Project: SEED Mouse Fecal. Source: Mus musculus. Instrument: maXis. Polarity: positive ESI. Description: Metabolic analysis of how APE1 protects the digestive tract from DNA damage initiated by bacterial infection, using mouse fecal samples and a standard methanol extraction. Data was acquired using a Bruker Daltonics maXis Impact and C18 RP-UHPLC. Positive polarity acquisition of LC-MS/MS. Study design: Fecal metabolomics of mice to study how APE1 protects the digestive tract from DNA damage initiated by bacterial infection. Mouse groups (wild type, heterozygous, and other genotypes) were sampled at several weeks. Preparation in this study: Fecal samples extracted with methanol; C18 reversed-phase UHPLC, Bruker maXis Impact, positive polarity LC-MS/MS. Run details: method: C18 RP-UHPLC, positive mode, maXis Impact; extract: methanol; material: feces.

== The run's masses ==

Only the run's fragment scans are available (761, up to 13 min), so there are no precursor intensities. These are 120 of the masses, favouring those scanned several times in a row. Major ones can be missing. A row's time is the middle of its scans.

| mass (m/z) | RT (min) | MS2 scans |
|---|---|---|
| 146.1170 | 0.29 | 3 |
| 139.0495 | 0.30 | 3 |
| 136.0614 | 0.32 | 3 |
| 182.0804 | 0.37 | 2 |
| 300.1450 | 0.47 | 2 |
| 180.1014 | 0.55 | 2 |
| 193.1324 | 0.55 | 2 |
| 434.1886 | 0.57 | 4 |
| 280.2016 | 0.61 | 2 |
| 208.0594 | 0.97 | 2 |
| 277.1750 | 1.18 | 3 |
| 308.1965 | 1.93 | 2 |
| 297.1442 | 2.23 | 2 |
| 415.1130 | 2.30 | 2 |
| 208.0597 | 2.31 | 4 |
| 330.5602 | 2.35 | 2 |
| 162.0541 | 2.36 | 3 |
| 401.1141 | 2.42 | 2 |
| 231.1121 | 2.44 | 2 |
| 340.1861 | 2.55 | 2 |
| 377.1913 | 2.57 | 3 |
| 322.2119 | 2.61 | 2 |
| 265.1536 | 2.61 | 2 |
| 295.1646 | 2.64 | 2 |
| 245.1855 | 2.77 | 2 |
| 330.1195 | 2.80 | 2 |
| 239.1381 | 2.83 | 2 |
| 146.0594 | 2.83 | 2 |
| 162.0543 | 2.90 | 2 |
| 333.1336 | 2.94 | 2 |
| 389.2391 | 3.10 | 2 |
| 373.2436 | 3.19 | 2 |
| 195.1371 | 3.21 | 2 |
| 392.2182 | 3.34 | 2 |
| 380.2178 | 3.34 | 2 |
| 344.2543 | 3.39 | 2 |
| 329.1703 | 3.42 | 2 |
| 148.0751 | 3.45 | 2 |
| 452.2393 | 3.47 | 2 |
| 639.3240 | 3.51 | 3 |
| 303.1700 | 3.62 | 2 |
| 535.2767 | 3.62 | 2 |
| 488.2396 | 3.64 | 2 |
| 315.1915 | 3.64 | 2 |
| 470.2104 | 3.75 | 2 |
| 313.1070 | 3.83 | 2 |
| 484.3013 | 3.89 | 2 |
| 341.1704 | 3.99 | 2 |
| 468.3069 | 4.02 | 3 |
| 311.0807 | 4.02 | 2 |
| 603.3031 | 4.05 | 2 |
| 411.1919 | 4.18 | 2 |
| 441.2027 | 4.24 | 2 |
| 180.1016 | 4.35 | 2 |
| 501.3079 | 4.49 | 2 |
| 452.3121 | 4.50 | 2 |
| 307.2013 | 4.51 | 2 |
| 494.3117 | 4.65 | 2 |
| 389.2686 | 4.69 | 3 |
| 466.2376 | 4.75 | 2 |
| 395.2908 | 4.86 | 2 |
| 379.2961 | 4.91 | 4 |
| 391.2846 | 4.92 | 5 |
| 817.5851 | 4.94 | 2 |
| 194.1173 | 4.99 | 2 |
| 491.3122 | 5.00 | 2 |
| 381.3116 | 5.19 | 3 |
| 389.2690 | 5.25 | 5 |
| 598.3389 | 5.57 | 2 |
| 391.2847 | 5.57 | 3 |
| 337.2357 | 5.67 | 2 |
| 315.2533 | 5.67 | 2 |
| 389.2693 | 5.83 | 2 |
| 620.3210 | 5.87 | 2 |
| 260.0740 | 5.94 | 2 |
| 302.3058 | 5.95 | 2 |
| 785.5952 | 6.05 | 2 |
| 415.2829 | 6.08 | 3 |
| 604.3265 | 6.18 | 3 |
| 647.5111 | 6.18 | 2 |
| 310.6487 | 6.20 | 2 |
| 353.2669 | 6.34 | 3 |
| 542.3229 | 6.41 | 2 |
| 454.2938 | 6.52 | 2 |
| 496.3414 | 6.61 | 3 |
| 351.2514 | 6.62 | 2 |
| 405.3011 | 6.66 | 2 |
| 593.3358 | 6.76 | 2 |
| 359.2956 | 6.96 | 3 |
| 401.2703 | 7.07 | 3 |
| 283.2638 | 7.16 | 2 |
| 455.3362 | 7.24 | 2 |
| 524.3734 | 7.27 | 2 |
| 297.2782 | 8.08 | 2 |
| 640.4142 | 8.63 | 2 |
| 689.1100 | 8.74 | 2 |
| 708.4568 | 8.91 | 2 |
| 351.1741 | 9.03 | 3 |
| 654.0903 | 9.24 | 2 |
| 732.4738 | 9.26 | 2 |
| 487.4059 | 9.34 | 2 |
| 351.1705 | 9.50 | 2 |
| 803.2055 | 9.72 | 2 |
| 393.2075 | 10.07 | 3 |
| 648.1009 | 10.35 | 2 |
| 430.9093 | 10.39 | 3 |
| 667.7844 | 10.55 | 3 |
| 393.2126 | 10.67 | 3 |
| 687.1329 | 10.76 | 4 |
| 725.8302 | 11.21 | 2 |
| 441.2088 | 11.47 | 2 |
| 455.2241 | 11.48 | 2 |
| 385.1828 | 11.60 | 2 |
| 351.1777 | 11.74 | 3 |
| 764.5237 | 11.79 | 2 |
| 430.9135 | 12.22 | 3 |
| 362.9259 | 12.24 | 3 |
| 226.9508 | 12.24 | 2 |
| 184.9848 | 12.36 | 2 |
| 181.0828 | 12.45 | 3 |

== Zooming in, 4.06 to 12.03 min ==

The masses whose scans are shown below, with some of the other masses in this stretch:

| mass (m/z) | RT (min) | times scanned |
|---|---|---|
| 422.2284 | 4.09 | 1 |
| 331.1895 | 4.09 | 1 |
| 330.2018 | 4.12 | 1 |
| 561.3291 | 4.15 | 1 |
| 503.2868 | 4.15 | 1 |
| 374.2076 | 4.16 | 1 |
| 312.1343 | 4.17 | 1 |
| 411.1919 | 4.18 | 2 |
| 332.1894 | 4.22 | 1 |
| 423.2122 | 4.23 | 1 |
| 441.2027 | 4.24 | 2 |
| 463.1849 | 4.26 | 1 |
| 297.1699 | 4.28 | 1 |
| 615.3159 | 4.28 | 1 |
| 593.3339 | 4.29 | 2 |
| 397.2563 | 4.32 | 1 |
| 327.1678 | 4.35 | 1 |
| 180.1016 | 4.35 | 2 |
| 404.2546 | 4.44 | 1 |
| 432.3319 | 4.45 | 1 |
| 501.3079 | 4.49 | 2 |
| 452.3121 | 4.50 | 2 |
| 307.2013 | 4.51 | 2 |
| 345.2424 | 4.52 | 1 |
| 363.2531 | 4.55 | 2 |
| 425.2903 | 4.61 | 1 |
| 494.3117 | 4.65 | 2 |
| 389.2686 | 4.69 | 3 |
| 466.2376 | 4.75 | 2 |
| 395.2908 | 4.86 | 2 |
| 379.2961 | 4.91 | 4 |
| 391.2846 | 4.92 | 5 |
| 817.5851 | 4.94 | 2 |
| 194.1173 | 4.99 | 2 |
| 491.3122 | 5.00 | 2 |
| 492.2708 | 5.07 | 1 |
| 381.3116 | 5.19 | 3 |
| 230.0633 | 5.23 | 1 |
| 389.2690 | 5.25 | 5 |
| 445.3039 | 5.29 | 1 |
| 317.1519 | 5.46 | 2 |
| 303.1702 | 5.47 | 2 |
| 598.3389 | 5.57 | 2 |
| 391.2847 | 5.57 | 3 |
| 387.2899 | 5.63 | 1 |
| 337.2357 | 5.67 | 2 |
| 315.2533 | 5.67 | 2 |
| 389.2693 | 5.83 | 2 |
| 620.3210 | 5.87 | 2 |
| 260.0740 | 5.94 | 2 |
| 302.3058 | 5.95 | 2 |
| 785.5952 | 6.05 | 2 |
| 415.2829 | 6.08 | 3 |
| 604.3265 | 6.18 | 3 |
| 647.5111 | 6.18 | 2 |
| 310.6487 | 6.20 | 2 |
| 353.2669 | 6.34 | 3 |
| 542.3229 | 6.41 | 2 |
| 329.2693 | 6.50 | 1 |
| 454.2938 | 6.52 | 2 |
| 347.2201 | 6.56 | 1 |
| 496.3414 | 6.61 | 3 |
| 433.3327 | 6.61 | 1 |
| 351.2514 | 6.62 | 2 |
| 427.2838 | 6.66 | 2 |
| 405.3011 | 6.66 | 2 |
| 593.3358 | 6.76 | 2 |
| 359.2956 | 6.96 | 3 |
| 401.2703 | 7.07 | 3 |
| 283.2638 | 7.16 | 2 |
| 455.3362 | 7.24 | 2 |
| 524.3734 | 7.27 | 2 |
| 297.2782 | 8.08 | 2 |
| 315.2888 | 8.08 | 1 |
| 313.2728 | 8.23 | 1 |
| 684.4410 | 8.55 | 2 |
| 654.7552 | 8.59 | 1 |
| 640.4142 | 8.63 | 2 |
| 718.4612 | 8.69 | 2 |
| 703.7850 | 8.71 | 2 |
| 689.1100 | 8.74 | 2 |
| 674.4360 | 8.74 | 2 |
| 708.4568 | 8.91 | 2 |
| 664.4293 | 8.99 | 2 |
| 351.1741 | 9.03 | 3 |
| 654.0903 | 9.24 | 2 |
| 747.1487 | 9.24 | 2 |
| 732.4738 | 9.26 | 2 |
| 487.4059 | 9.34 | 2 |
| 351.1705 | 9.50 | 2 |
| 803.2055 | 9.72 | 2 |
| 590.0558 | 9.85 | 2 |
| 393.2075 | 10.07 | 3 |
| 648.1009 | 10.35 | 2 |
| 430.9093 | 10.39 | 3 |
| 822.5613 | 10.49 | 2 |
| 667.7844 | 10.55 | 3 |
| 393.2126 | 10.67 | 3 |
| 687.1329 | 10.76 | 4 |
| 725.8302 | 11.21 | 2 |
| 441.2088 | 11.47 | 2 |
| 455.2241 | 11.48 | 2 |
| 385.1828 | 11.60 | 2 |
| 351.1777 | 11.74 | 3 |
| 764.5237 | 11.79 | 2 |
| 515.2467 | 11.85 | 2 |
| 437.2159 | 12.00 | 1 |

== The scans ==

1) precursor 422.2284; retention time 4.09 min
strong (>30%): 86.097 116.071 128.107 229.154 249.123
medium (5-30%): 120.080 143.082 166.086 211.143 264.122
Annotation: Tentative composition C21H32N3O6+. Estimated probability 0.52.

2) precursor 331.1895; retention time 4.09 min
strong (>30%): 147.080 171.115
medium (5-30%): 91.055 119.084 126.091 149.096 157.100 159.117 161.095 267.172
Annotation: Losses from the precursor: CH2O2 + H2O to 267.172. By mass alone: 159.117 C12H15+. No formula scored well. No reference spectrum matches.

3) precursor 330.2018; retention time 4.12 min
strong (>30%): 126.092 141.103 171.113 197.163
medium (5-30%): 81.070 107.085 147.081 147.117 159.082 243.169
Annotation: Tentative composition C15H28N3O5+. This scan alone may not settle the call. Estimated probability 0.89.

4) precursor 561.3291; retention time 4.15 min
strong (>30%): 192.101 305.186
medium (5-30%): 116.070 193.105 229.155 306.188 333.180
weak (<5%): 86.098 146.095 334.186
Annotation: Tentative composition C29H45N4O7+. Estimated probability 0.62.

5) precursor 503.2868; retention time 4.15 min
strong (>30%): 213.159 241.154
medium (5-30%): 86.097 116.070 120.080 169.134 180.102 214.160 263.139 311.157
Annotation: Ion C26H39N4O6+, likely [M+H]+ of C26H38N4O6; structure open. Estimated probability 0.89.

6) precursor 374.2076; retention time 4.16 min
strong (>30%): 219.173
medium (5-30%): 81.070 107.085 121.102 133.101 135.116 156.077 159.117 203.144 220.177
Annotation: By mass alone: 159.117 C12H15+, 135.116 C10H15+, 133.101 C10H13+, 121.102 C9H13+, 81.070 C6H9+. Ranked ion formulas (unconfirmed): C20H28N3O4+, score 0.31. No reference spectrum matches.

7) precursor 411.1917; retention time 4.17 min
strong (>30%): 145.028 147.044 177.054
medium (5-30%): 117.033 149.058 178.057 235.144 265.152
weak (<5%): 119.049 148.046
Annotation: Likely COc1cc(C=CC(=O)NCCCCNC(=O)C=Cc2ccc(O)cc2)ccc1O (C23H26N2O5, [M+H]+). Estimated probability 0.72. Likely class: Cinnamic acids and derivatives.
Possible structures for C23H26N2O5 [M+H]+ (probability):
- COc1cc(C=CC(=O)NCCCCNC(=O)C=Cc2ccc(O)cc2)ccc1O (0.72)
- Coumaroyl feruloylputrescine, COc1cc(C=CC(=O)N(CCCCN)C(=O)C=Cc2ccc(O)cc2)ccc1O (0.04)
- none of these (0.24)

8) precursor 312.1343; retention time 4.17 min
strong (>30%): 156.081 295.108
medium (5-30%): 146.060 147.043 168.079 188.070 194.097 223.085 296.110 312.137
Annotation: Ion formula C17H18N3O3+; adduct and structure open. Estimated probability 0.99.

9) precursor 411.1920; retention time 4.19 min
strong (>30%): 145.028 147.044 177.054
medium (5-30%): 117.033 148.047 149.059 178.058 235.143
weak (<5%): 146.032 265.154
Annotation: Likely COc1cc(C=CC(=O)NCCCCNC(=O)C=Cc2ccc(O)cc2)ccc1O (C23H26N2O5, [M+H]+). Estimated probability 0.71. Likely class: Cinnamic acids and derivatives.
Possible structures for C23H26N2O5 [M+H]+ (probability):
- COc1cc(C=CC(=O)NCCCCNC(=O)C=Cc2ccc(O)cc2)ccc1O (0.71)
- Coumaroyl feruloylputrescine, COc1cc(C=CC(=O)N(CCCCN)C(=O)C=Cc2ccc(O)cc2)ccc1O (0.04)
- none of these (0.25)

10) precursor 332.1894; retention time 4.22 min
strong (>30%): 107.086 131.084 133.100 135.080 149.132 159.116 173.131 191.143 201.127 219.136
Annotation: Tentative composition C16H30NO4S+. This scan alone may not settle the call. Estimated probability 0.86.

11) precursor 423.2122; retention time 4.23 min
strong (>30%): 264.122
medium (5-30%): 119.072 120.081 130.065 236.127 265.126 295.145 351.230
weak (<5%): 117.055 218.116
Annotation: Ion C21H31N2O7+, likely [M+H]+ of C21H30N2O7; structure open. Estimated probability 0.91. Likely class: Carboxylic acids and derivatives.
Possible structures for C21H30N2O7 [M+H]+ (probability):
- CC(C)CC(NC(=O)C(Cc1ccccc1)NC(CCCC(=O)O)C(=O)O)C(=O)O (in silico) (0.10)
- CCC(C)C(NC(=O)C(Cc1ccccc1)NC(CCCC(=O)O)C(=O)O)C(=O)O (in silico) (0.04)
- none of these (0.86)

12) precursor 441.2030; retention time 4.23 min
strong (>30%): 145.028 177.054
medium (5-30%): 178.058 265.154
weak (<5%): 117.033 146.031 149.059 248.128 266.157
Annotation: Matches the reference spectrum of Diferuloyl putrescine. Formula C24H28N2O6, ion [M+H]+, structure COc1cc(C=CC(=O)NCCCCNC(=O)C=Cc2ccc(O)c(OC)c2)ccc1O. Compound class: Benzenoids > Phenols.

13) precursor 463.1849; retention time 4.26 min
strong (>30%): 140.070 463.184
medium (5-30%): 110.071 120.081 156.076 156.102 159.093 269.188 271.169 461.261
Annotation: Appears at about the same time as scan 12, and together they fit one molecule, C24H28N2O6, as [M+H]+ there and [M+Na]+ here. Likely Diferuloyl putrescine, COc1cc(C=CC(=O)NCCCCNC(=O)C=Cc2ccc(O)c(OC)c2)ccc1O (C24H28N2O6, [M+Na]+). Estimated probability 0.86. Likely class: Cinnamic acids and derivatives. Another ion of the same compound would help confirm this.

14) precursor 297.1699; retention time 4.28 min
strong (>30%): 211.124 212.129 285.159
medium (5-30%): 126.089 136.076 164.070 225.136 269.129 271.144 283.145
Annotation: No formula scored well. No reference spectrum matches.

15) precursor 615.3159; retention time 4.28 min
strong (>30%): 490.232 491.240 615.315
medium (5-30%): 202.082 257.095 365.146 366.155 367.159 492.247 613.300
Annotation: Tentatively Urobilinogen, CCC1=C(C)C(Cc2[nH]c(Cc3[nH]c(CC4NC(=O)C(C)=C4CC)c(C)c3CCC(=O)O)c(CCC(=O)O)c2C)NC1=O (C33H44N4O6, [M+Na]+). Estimated probability 0.58. Likely class: Tetrapyrroles and derivatives.
Possible structures for C33H44N4O6 [M+Na]+ (probability):
- Urobilinogen, CCC1=C(C)C(Cc2[nH]c(Cc3[nH]c(CC4NC(=O)C(C)=C4CC)c(C)c3CCC(=O)O)c(CCC(=O)O)c2C)NC1=O (0.58)
- CCC1=C(C)C(Cc2[nH]c(Cc3[nH]c(CC4NC(=O)C(CC)=C4C)c(C)c3CCC(=O)O)c(CCC(=O)O)c2C)NC1=O (0.05)
- none of these (0.37)

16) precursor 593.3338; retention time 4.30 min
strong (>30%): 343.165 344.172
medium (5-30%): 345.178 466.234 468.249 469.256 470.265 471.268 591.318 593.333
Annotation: Comes out with scan 15, and together they fit one molecule, C33H44N4O6, as [M+Na]+ there and [M+H]+ here. The ion is then C33H45N4O6+.
Possible structures for C33H44N4O6 [M+H]+ (probability):
- CCC1=C(C)C(=O)NC1CC1=NC(=Cc2[nH]c(CC3NC(=O)C(CC)C3C)c(C)c2CCC(=O)O)C(CCC(=O)O)=C1C (in silico) (0.12)
- CCC=C(C)C(Cc1[nH]c(C=C2N=C(CC3NC(=O)C(C)=C3CC)C(C)=C2CCC(=O)O)c(CCC(=O)O)c1C)NC=O (0.04)
- none of these (0.84)

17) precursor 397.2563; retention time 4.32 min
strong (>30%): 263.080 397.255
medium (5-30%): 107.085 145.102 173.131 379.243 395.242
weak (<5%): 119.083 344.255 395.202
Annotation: Losses from the precursor: H2O to 379.243. By mass alone: 107.085 C8H11+. No formula scored well. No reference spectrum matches.

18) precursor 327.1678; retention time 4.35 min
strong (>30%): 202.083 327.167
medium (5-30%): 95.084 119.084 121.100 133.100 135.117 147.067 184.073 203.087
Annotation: Tentative composition C17H24N2NaO3+. Estimated probability 0.56.

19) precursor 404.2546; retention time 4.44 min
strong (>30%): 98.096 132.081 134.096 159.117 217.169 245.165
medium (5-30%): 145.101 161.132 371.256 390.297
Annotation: By mass alone: 159.117 C12H15+, 145.101 C11H13+, 134.096 C9H12N+, 132.081 C9H10N+, 98.096 C6H12N+. No formula scored well. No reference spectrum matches.

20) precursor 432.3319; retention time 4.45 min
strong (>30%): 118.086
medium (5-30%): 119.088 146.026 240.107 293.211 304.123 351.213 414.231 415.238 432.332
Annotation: By mass alone: 118.086 C5H12NO2+. Ranked ion formulas (unconfirmed): C23H46NO6+, score 0.10. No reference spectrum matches.

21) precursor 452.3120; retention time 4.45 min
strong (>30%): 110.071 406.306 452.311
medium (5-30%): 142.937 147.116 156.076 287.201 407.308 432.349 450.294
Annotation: Losses from the precursor: CH2O2 to 406.306. Ion C24H42N3O5+, likely [M+H]+ of C24H41N3O5; structure open. This scan alone may not settle the call. Estimated probability 0.71.

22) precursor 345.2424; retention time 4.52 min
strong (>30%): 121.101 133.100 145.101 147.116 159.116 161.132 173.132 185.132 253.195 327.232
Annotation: Ion formula C22H33O3+; adduct and structure open. Estimated probability 1.00.

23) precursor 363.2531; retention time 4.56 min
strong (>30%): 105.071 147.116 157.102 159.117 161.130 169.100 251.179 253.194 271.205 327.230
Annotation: Ion formula C22H35O4+; adduct and structure open. Estimated probability 0.99. Likely class: Steroids and steroid derivatives.

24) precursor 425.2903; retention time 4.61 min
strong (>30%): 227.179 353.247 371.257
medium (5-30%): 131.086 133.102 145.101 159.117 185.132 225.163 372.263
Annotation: Ion C24H41O6+, likely [M+H]+ of C24H40O6; structure open. Estimated probability 0.93. Likely class: Steroids and steroid derivatives.
Possible structures for C24H40O6 [M+H]+ (probability):
- CC(CCC(=O)O)C1CCC2C3C(O)C(O)C4CC(O)CCC4(C)C3CC(O)C12C (0.17)
- CC(CCC(=O)O)C1(O)CCC2C3C(O)CC4CC(O)CCC4(C)C3CC(O)C21C (0.12)
- CC(CCC(=O)O)C1C(O)CC2C3C(O)CC4CC(O)CCC4(C)C3CC(O)C21C (0.08)
- 1beta-Hydroxycholic acid, CC(CCC(=O)O)C1CCC2C3C(O)CC4CC(O)CC(O)C4(C)C3CC(O)C12C (0.08)
- none of these (0.55)

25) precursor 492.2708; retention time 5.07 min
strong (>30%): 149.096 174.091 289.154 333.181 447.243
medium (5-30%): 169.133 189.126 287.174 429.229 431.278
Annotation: No formula scored well. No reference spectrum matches.

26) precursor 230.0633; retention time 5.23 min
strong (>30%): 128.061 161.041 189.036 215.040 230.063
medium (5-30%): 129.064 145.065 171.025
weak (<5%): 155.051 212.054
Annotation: Ion formula C13H12NOS+; adduct and structure open. Estimated probability 1.00.

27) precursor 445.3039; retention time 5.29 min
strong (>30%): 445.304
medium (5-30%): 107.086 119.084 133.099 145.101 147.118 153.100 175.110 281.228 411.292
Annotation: By mass alone: 145.101 C11H13+, 107.086 C8H11+. No formula scored well. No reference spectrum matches.

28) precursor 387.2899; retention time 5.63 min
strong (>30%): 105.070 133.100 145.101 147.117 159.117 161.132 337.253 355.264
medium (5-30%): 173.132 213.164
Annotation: Ion formula C25H39O3+; adduct and structure open. Estimated probability 1.00. Likely class: Steroids and steroid derivatives.

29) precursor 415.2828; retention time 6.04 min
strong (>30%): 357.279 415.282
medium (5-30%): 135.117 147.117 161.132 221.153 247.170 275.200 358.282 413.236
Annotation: Ion formula C24H40NaO4+; adduct and structure open. Estimated probability 1.00. Likely class: Steroids and steroid derivatives.

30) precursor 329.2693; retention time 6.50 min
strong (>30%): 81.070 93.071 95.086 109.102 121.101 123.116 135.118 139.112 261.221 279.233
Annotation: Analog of 8-hydroxy-8-(3-octyloxiran-2-yl)octanoic acid (CCCCCCCCC1OC1C(O)CCCCCCC(=O)O); mass difference +14.0157, +CH2. Formula C19H36O4, [M+H]+. The formula is firmer than the structure.

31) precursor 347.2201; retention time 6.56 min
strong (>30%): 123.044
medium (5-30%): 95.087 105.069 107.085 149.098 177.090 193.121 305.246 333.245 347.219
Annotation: Tentative composition C19H32NaO4+. Another ion of the same compound would help confirm this. Estimated probability 0.68.

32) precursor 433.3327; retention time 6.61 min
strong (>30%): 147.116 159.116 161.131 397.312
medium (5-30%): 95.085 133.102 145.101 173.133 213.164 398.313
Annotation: Ion formula C27H45O4+; adduct and structure open. Estimated probability 1.00. Likely class: Steroids and steroid derivatives.

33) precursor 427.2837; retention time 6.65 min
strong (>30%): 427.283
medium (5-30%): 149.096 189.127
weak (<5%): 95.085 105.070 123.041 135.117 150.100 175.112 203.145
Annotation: methyl (3alpha)-3-hydroxy-12-oxocholan-24-oate, COC(=O)CCC(C)C1CCC2C3CCC4CC(O)CCC4(C)C3CC(=O)C12C or a close isomer (C25H40O4, [M+Na]+). Estimated probability 0.91. Likely class: Steroids and steroid derivatives. Another ion of the same compound would help confirm this.

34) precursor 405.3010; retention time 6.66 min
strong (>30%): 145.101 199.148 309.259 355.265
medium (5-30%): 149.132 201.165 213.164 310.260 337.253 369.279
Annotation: Comes out with scan 33, and the two masses fit one molecule, C25H40O4, as [M+Na]+ there and [M+H]+ here. C25H40O4, seen as [M+H]+. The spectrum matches methyl (3alpha)-3-hydroxy-12-oxocholan-24-oate, C12(C)C(=O)CC3C(CCC4CC(O)CCC43C)C1CCC2C(C)CCC(=O)OC (MSI level 2). (Lipids and lipid-like molecules / Steroids and steroid derivatives)

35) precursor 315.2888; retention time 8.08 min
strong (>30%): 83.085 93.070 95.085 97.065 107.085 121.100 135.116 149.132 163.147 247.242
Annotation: Ion C19H39O3+, likely [M+H]+ of C19H38O3; structure open. Estimated probability 0.99. Likely class: Fatty Acyls.

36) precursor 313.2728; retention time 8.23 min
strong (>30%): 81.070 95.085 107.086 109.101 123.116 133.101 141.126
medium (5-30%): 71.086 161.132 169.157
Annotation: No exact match. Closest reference: FA 18:1;O2 ([M+H-H2O]+ 297.2424), shifted by +16.0313 (+CH4). Ion formula C19H37O3+. Treat the relationship as a lead only.

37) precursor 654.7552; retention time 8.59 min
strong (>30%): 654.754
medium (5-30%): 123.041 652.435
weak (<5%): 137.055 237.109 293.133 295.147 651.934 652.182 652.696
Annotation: No formula scored well. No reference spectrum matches.

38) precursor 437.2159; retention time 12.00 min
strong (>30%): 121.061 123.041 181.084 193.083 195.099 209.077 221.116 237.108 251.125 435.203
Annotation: Ion C21H34NaO8+, likely [M+Na]+ of C21H34O8; structure open. This scan alone may not settle the call. Estimated probability 0.83.

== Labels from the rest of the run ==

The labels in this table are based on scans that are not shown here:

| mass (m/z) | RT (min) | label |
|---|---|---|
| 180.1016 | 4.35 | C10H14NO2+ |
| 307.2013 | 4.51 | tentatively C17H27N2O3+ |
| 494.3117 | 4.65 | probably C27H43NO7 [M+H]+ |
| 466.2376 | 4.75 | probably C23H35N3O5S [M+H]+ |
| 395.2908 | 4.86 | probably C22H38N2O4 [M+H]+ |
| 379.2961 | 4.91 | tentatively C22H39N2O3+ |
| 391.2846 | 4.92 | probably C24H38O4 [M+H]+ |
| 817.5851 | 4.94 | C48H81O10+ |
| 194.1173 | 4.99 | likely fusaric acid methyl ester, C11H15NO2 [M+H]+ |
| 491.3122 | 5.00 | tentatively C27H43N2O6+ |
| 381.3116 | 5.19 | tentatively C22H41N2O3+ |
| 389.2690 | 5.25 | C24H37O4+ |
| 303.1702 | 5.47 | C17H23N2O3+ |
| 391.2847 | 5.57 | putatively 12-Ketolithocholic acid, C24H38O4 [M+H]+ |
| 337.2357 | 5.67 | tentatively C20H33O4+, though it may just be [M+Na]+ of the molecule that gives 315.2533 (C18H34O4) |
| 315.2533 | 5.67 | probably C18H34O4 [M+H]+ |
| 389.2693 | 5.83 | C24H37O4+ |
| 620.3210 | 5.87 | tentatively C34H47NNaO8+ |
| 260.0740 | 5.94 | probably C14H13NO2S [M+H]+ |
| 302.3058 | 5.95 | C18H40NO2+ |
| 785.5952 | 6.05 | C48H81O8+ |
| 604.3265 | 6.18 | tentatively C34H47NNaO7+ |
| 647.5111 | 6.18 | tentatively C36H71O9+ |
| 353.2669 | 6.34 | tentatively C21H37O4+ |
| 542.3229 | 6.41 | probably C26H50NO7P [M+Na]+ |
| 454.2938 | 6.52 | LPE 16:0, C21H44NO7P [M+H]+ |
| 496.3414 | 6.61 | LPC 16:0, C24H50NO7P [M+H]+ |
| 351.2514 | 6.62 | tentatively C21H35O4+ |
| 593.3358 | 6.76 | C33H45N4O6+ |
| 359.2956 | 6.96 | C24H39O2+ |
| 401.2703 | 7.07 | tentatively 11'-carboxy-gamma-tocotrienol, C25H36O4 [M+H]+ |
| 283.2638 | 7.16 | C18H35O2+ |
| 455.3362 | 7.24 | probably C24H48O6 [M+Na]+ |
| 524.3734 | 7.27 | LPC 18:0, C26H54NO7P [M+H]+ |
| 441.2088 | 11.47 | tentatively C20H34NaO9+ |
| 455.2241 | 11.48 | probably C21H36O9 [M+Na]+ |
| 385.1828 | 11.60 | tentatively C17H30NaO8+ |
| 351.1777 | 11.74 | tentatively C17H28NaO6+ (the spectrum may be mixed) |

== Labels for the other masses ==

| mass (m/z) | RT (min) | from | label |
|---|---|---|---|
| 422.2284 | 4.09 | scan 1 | tentatively C21H32N3O6+ |
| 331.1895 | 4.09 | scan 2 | unassigned |
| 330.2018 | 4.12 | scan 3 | tentatively C15H28N3O5+ |
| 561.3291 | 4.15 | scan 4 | tentatively C29H45N4O7+ |
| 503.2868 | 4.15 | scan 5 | probably C26H38N4O6 [M+H]+ |
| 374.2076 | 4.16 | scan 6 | unassigned |
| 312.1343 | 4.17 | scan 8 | C17H18N3O3+ |
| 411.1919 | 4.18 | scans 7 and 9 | likely COc1cc(C=CC(=O)NCCCCNC(=O)C=Cc2ccc(O)cc2)ccc1O, C23H26N2O5 [M+H]+ |
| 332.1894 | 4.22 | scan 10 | tentatively C16H30NO4S+ |
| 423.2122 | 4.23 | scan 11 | probably C21H30N2O7 [M+H]+ |
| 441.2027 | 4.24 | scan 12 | putatively Diferuloyl putrescine, C24H28N2O6 [M+H]+ |
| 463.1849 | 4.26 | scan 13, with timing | probably [M+Na]+ of the molecule that gives 441.2027 (putatively Diferuloyl putrescine) |
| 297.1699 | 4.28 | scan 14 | unassigned |
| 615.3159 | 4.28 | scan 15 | tentatively Urobilinogen, C33H44N4O6 [M+Na]+ |
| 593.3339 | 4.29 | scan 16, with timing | probably [M+H]+ of the molecule that gives 615.3159 (tentatively Urobilinogen) |
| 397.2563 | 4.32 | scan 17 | unassigned |
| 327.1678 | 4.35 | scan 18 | tentatively C17H24N2NaO3+ |
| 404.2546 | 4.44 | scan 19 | unassigned |
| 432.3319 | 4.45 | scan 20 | unassigned |
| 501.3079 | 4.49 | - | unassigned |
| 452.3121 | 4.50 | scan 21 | probably C24H41N3O5 [M+H]+ |
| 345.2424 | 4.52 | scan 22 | C22H33O3+ |
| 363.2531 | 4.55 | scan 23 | C22H35O4+ |
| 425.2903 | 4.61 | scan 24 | probably C24H40O6 [M+H]+ |
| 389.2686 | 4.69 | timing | probably [M+H-2H2O]+ of the molecule that gives 425.2903 (C24H40O6) |
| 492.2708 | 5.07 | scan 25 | unassigned |
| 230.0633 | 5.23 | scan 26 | C13H12NOS+ |
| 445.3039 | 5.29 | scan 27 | unassigned |
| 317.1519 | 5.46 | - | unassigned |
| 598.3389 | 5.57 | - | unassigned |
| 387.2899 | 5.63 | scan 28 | C25H39O3+ |
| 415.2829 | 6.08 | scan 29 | C24H40NaO4+ |
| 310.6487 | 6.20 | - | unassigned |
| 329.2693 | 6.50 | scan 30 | probably C19H36O4 [M+H]+ |
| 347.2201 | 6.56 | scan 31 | tentatively C19H32NaO4+ |
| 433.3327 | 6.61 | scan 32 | C27H45O4+ |
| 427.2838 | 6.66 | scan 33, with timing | probably [M+Na]+ of the molecule that gives 405.3011 (C25H40O4) |
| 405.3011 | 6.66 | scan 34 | putatively methyl (3alpha)-3-hydroxy-12-oxocholan-24-oate, C25H40O4 [M+H]+ |
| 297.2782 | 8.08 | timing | probably [M+H-H2O]+ of the molecule that gives 315.2888 (C19H38O3) |
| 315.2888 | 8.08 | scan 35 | probably C19H38O3 [M+H]+ |
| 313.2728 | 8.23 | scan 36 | C19H37O3+ |
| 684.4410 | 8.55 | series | probably an ethoxylated polymer, in a series 44.026 Da apart in neutral mass |
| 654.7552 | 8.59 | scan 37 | unassigned |
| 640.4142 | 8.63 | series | probably an ethoxylated polymer, in a series 44.026 Da apart in neutral mass |
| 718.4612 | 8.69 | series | probably an ethoxylated polymer, in a series 44.026 Da apart in neutral mass |
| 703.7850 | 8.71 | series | probably an ethoxylated polymer, in a series 44.026 Da apart in neutral mass |
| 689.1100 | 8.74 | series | probably an ethoxylated polymer, in a series 44.026 Da apart in neutral mass |
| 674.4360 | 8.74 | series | probably an ethoxylated polymer, in a series 44.026 Da apart in neutral mass |
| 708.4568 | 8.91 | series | probably an ethoxylated polymer, in a series 44.026 Da apart in neutral mass |
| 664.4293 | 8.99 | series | probably an ethoxylated polymer, in a series 44.026 Da apart in neutral mass |
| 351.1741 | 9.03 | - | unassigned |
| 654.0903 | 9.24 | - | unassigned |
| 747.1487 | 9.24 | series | probably an ethoxylated polymer, in a series 44.026 Da apart in neutral mass |
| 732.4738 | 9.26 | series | probably an ethoxylated polymer, in a series 44.026 Da apart in neutral mass |
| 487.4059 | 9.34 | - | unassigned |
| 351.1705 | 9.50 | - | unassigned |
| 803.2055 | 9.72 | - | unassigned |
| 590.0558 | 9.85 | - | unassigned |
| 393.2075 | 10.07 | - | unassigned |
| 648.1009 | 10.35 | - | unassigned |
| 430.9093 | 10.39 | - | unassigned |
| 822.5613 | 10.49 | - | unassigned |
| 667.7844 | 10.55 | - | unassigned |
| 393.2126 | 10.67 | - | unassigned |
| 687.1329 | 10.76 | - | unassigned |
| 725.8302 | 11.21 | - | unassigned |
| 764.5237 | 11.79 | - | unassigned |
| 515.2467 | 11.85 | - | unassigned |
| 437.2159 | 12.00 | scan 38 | probably C21H34O8 [M+Na]+ |

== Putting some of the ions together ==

- At 4.24 min, 2 masses probably come from one molecule, putatively Diferuloyl putrescine (C24H28N2O6): 441.2027 [M+H]+ and 463.1849 [M+Na]+.
- At 4.28 min, 2 masses probably come from one molecule, tentatively Urobilinogen (C33H44N4O6): 615.3159 [M+Na]+ and 593.3339 [M+H]+.
- At 4.61 min, 2 masses probably come from one molecule, C24H40O6: 425.2903 [M+H]+ and 389.2686 [M+H-2H2O]+.
- At 6.66 min, 2 masses probably come from one molecule, putatively methyl (3alpha)-3-hydroxy-12-oxocholan-24-oate (C25H40O4): 405.3011 [M+H]+ and 427.2838 [M+Na]+.
- At 8.08 min, 2 masses probably come from one molecule, C19H38O3: 315.2888 [M+H]+ and 297.2782 [M+H-H2O]+.